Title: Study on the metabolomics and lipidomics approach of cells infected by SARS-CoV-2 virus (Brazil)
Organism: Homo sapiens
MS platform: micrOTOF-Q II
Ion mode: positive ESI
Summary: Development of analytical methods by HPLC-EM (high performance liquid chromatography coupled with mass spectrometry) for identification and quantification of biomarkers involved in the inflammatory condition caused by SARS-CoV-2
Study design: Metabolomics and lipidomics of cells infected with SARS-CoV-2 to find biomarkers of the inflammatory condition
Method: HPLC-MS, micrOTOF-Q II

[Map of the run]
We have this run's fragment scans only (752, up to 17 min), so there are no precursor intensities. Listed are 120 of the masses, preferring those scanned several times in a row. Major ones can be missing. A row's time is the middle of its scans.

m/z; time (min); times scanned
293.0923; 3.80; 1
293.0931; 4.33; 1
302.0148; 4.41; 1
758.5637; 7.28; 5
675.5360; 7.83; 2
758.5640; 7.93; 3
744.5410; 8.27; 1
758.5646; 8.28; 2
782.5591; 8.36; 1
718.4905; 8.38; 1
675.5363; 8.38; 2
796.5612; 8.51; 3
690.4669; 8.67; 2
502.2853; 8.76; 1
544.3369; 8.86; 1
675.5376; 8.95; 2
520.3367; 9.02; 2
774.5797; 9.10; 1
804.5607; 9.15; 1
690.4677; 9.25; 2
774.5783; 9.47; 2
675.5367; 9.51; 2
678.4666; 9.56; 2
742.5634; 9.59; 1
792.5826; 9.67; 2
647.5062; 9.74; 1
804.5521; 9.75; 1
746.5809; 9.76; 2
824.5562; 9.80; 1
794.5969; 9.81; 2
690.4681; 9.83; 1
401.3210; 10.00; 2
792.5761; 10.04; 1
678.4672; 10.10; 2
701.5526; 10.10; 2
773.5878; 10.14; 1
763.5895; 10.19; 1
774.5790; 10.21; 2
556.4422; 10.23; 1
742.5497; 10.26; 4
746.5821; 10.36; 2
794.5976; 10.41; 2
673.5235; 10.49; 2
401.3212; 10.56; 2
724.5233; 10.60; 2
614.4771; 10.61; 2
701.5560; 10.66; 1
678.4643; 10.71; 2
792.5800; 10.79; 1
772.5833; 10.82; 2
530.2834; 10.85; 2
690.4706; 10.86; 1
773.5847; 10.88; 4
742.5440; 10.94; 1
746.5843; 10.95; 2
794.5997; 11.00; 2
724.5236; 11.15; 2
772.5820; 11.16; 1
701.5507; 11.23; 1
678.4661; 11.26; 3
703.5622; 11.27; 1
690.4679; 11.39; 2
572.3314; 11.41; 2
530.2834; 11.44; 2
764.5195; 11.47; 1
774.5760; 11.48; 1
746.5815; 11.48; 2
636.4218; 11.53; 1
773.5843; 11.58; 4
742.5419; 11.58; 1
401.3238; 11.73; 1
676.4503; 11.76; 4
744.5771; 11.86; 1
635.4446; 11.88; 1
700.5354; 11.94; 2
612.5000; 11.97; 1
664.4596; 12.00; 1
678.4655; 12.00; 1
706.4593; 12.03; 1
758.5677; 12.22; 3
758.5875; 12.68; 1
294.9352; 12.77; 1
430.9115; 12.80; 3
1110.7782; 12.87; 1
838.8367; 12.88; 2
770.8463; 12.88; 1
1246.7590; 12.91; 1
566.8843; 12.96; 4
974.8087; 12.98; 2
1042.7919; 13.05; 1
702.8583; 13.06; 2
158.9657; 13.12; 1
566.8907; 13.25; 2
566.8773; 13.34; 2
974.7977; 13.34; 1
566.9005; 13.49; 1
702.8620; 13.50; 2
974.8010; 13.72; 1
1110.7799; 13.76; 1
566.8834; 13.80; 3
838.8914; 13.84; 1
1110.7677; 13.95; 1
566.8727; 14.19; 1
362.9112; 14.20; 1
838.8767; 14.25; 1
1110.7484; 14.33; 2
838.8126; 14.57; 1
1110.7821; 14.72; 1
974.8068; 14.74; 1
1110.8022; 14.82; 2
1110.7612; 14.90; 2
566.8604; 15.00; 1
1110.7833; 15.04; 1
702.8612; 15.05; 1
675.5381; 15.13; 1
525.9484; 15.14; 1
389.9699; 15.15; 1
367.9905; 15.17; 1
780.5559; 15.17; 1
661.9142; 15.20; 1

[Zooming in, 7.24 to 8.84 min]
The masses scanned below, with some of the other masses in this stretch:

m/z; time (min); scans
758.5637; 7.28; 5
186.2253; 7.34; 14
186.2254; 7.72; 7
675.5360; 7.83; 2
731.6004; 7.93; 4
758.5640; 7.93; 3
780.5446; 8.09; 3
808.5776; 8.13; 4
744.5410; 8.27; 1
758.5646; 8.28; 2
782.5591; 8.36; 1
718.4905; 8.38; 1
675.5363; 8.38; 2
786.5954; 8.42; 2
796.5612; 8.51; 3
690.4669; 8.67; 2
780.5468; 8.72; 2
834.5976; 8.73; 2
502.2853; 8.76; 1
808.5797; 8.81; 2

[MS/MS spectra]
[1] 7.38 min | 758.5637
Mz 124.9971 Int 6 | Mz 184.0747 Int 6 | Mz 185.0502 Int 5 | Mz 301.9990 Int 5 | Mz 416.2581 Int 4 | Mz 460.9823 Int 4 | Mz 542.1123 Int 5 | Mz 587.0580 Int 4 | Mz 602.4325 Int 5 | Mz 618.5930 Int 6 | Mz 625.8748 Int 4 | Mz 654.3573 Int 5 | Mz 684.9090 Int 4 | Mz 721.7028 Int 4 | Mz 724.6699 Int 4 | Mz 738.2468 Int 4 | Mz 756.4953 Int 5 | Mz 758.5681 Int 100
Ion C42H81NO8P+, likely [M+H]+ of C42H80NO8P; structure open.

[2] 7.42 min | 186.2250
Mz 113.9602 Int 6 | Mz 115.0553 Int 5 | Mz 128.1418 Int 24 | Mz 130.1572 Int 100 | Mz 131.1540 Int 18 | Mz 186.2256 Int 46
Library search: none. Formula: undetermined.

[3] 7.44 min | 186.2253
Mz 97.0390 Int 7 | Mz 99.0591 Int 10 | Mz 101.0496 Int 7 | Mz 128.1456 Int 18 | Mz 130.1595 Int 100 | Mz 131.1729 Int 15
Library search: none. Formula: undetermined.

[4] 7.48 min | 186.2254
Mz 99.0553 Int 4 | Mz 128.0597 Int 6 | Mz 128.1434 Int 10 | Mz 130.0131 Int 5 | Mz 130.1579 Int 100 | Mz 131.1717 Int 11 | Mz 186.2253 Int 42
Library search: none. Formula: undetermined.

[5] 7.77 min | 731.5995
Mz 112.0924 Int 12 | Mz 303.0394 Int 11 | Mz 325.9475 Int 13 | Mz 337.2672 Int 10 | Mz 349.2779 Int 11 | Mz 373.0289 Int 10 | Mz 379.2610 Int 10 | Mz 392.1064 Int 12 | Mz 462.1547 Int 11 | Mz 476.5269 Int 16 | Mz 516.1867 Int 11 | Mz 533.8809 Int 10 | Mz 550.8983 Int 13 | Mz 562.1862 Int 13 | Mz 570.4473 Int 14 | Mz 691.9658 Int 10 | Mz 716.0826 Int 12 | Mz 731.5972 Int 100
Best ion formula, uncertain: C41H84N2O6P+. This scan alone may not settle the call.

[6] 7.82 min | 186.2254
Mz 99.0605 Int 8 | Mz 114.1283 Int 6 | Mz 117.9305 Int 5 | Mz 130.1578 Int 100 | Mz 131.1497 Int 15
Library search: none. Formula: undetermined.

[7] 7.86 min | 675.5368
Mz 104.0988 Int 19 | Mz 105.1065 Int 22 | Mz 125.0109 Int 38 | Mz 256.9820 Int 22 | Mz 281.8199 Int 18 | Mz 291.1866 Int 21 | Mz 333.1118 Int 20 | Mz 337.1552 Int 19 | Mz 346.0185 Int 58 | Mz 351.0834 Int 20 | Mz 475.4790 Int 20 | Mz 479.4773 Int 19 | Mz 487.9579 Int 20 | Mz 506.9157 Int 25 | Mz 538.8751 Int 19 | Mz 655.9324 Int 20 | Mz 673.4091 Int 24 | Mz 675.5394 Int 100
Best ion formula, uncertain: C37H76N2O6P+. This scan alone may not settle the call.

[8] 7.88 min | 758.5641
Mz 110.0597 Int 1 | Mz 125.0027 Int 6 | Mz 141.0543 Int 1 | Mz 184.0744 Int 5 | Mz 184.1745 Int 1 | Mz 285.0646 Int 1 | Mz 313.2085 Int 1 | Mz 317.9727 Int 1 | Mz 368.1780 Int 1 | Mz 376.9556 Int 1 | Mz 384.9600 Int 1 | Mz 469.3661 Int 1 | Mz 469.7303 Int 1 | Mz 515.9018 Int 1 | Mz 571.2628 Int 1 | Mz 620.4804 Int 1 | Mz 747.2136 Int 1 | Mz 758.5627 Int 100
[M+H]+ of PC 34:2, C42H80NO8P (rule-based lipid annotation). Sum composition; the individual chains are not resolved.
Peak assignments: 758.5627 C42H81NO8P+ (precursor); 620.4804 C41H64O4+•; 285.0646 C16H14O3P+; 141.0543 C7H9O3+; 110.0597 C6H8NO+

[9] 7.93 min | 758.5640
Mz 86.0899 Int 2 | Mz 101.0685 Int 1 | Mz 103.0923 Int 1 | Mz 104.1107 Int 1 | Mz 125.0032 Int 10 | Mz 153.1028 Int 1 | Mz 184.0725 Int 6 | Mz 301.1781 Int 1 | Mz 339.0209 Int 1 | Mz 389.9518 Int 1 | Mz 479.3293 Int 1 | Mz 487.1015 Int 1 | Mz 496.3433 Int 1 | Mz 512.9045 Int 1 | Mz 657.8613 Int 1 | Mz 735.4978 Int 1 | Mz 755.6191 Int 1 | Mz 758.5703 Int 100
Fragments are those of a phosphatidylcholine. Mass fits PC 34:2, C42H80NO8P, as [M+H]+.
Peak assignments: 758.5703 C42H81NO8P+ (precursor); 184.0725 C5H15NO4P+

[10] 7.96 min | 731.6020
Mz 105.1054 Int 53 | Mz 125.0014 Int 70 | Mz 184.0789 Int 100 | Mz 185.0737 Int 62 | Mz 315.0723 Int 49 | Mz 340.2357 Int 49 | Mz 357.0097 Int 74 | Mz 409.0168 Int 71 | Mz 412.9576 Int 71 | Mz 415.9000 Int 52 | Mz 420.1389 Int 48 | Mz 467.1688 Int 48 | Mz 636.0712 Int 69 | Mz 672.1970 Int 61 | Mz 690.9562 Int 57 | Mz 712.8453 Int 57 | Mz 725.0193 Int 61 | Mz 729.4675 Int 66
Best ion formula, uncertain: C41H84N2O6P+.

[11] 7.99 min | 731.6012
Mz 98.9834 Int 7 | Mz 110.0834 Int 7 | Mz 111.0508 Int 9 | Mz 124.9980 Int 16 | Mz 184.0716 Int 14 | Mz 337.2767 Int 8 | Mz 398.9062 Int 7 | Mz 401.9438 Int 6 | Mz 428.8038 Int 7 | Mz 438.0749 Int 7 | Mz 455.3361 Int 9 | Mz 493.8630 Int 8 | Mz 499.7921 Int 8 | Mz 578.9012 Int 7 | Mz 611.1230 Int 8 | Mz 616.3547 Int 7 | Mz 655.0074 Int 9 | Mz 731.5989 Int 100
[M+H]+ of SM 36:1;O2, C41H83N2O6P (rule-based lipid annotation).
Peak assignments: 731.5989 C41H84N2O6P+ (precursor); 184.0716 C5H15NO4P+; 98.9834 H4O4P+

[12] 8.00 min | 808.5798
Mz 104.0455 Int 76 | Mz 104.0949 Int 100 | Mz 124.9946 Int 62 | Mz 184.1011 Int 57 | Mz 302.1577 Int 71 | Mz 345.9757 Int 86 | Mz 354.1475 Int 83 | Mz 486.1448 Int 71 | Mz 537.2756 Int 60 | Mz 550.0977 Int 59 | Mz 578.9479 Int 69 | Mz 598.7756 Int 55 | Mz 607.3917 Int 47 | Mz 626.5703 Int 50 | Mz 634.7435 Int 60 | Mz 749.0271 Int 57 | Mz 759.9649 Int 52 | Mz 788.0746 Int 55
Best ion formula, uncertain: C44H84NNaO8P+. Another ion of the same compound would help confirm this. Much of the strong signal is not assigned to this ion.

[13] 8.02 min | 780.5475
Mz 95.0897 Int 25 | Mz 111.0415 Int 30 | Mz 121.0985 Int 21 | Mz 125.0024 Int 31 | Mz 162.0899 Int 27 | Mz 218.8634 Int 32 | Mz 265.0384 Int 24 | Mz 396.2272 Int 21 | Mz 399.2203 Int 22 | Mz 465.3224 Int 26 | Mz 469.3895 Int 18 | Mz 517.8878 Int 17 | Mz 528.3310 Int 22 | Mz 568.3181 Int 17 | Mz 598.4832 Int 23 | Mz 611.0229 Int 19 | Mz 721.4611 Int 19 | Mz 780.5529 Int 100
Best ion formula, uncertain: C42H80NNaO8P+. Another ion of the same compound would help confirm this. Confidence 0.77.
Peak assignments: 780.5529 C42H80NNaO8P+ (precursor); 162.0899 C10H12NO+; 111.0415 C4H8NaO2+

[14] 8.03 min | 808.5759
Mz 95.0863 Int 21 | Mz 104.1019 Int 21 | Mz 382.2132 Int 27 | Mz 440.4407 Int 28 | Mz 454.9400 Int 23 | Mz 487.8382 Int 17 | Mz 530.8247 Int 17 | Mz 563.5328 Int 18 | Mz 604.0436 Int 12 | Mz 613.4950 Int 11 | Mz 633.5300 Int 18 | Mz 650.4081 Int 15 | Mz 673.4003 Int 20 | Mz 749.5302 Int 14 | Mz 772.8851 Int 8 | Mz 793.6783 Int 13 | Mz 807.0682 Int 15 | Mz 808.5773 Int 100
Best ion formula, uncertain: C44H84NNaO8P+. Another ion of the same compound would help confirm this.

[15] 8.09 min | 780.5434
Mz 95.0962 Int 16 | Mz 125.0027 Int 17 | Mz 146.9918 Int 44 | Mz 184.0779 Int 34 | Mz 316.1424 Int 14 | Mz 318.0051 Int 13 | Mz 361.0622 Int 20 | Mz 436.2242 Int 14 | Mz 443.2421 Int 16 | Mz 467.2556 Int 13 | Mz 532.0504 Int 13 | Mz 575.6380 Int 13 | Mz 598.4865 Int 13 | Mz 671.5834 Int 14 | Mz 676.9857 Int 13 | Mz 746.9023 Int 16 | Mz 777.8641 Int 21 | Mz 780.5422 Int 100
Best ion formula, uncertain: C42H80NNaO8P+. Another ion of the same compound would help confirm this.

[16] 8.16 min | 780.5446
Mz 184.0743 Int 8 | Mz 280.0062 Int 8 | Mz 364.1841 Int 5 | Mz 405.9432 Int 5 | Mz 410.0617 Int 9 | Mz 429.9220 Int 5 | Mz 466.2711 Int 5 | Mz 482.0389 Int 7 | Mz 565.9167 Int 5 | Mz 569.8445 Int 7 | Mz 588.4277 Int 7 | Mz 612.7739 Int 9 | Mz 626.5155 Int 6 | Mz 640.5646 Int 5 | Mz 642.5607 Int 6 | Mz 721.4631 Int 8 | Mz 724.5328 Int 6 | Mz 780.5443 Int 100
Best ion formula, uncertain: C42H80NNaO8P+. Another ion of the same compound would help confirm this.

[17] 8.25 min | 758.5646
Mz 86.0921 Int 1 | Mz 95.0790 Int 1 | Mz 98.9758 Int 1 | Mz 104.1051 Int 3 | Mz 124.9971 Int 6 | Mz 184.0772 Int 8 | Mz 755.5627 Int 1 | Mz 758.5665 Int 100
Ion formula C42H81NO8P+; adduct and structure open. This scan alone may not settle the call.

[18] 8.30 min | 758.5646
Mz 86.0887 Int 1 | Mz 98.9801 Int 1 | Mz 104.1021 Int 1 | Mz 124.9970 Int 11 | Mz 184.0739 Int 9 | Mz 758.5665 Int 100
[M+H]+ of PC 34:2, C42H80NO8P (rule-based lipid annotation). Only the total of carbons and double bonds is known.

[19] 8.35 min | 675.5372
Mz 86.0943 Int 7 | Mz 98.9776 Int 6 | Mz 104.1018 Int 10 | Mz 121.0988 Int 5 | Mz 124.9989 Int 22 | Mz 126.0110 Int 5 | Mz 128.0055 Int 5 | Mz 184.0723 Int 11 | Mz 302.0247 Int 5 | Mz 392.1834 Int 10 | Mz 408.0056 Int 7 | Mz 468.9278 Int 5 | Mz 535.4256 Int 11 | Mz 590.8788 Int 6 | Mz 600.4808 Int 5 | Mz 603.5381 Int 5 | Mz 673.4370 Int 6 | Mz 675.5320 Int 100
Level 3: SM 32:1;O2 | C37H75N2O6P | [M+H]+.
Peak assignments: 184.0723 C5H15NO4P+; 124.9989 C2H6O4P+

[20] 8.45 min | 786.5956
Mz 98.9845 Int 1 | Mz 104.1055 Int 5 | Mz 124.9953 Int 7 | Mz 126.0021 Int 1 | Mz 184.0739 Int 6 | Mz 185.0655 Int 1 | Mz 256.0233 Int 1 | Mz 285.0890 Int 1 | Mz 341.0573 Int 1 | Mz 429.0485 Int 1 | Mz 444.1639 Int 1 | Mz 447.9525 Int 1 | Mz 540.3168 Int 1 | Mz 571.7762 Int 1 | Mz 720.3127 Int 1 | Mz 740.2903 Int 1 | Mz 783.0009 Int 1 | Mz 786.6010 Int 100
Lipid: PC 36:2 (C44H84NO8P, [M+H]+). Only the total of carbons and double bonds is known.
Peak assignments: 786.6010 C44H85NO8P+ (precursor); 104.1055 C5H14NO+; 98.9845 H4O4P+

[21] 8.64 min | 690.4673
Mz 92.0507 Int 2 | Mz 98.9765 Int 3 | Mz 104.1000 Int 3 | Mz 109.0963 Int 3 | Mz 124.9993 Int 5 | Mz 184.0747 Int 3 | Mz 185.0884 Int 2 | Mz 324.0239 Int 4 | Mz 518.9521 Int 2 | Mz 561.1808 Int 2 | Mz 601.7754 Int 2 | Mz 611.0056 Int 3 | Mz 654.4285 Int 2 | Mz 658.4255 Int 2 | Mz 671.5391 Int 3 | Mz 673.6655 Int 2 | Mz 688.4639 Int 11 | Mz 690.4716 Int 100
Best ion formula, uncertain: C36H69NO9P+.

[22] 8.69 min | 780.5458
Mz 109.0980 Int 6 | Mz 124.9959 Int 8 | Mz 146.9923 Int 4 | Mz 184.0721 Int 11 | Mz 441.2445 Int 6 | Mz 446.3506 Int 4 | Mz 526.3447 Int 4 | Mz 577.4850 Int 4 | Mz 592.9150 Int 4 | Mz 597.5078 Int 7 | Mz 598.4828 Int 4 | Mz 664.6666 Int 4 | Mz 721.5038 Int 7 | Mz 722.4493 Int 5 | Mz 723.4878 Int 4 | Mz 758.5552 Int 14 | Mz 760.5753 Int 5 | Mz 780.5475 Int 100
Lipid: PC 36:5 (C44H78NO8P, [M+H]+).
Peak assignments: 780.5475 C44H79NO8P+ (precursor); 723.4878 C41H72O8P+ (C3H7N lost); 721.5038 C41H72NO7P+•; 598.4828 C38H64NO4+ (C6H15O4P lost); 526.3447 C25H53NO8P+; 184.0721 C5H15NO4P+

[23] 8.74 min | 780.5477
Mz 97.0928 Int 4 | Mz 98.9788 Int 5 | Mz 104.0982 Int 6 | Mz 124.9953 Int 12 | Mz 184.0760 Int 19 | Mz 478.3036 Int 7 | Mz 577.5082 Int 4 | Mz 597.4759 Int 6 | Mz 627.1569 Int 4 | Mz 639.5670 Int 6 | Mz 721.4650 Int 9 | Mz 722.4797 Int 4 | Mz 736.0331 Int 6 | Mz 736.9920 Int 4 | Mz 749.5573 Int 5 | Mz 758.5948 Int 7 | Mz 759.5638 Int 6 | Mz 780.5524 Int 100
Ion C44H79NO8P+, likely [M+H]+ of C44H78NO8P; structure open.

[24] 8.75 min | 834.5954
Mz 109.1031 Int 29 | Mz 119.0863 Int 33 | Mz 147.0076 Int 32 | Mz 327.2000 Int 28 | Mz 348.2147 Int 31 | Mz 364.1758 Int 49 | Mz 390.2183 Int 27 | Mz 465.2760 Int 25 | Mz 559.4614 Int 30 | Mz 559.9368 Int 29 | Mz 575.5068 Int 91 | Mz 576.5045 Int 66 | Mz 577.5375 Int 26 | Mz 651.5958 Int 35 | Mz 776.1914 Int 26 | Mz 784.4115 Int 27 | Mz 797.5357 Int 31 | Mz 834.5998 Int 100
Best ion formula, uncertain: C48H85NO8P+.

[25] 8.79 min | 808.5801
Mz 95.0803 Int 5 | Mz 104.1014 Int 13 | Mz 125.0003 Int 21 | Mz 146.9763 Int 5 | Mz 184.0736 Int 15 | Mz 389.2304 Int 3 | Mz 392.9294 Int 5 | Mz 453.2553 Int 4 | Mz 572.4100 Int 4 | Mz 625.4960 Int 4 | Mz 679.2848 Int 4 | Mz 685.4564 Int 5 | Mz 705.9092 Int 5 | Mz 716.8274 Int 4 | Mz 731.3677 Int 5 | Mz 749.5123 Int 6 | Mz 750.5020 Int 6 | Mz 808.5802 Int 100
Ion C46H83NO8P+, likely [M+H]+ of C46H82NO8P; structure open.

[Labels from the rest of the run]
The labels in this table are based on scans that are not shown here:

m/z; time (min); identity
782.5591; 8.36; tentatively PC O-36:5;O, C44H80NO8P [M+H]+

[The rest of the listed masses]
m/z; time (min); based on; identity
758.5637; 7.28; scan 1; probably C42H80NO8P [M+H]+
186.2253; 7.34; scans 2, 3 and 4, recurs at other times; unknown (perhaps background, or a peak's tail)
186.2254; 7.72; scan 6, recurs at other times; unknown (perhaps background, or a peak's tail)
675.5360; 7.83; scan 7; tentatively C37H76N2O6P+
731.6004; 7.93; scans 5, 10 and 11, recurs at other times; SM 36:1;O2, C41H83N2O6P [M+H]+ (perhaps background, or a peak's tail)
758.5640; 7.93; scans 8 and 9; PC 34:2, C42H80NO8P [M+H]+
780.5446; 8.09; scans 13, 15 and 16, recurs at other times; tentatively C42H80NNaO8P+ (perhaps background, or a peak's tail)
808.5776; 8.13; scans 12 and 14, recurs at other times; tentatively C44H84NNaO8P+ (the spectrum may be mixed) (perhaps background, or a peak's tail)
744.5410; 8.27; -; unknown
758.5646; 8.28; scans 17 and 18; PC 34:2, C42H80NO8P [M+H]+
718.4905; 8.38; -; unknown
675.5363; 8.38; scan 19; SM 32:1;O2, C37H75N2O6P [M+H]+
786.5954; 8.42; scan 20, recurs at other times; PC 36:2, C44H84NO8P [M+H]+ (perhaps background, or a peak's tail)
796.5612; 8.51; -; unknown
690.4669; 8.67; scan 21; tentatively C36H69NO9P+
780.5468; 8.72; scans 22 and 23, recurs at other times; PC 36:5, C44H78NO8P [M+H]+ (perhaps background, or a peak's tail)
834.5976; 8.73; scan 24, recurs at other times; tentatively C48H85NO8P+ (perhaps background, or a peak's tail)
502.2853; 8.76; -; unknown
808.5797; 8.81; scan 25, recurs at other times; probably C46H82NO8P [M+H]+ (perhaps background, or a peak's tail)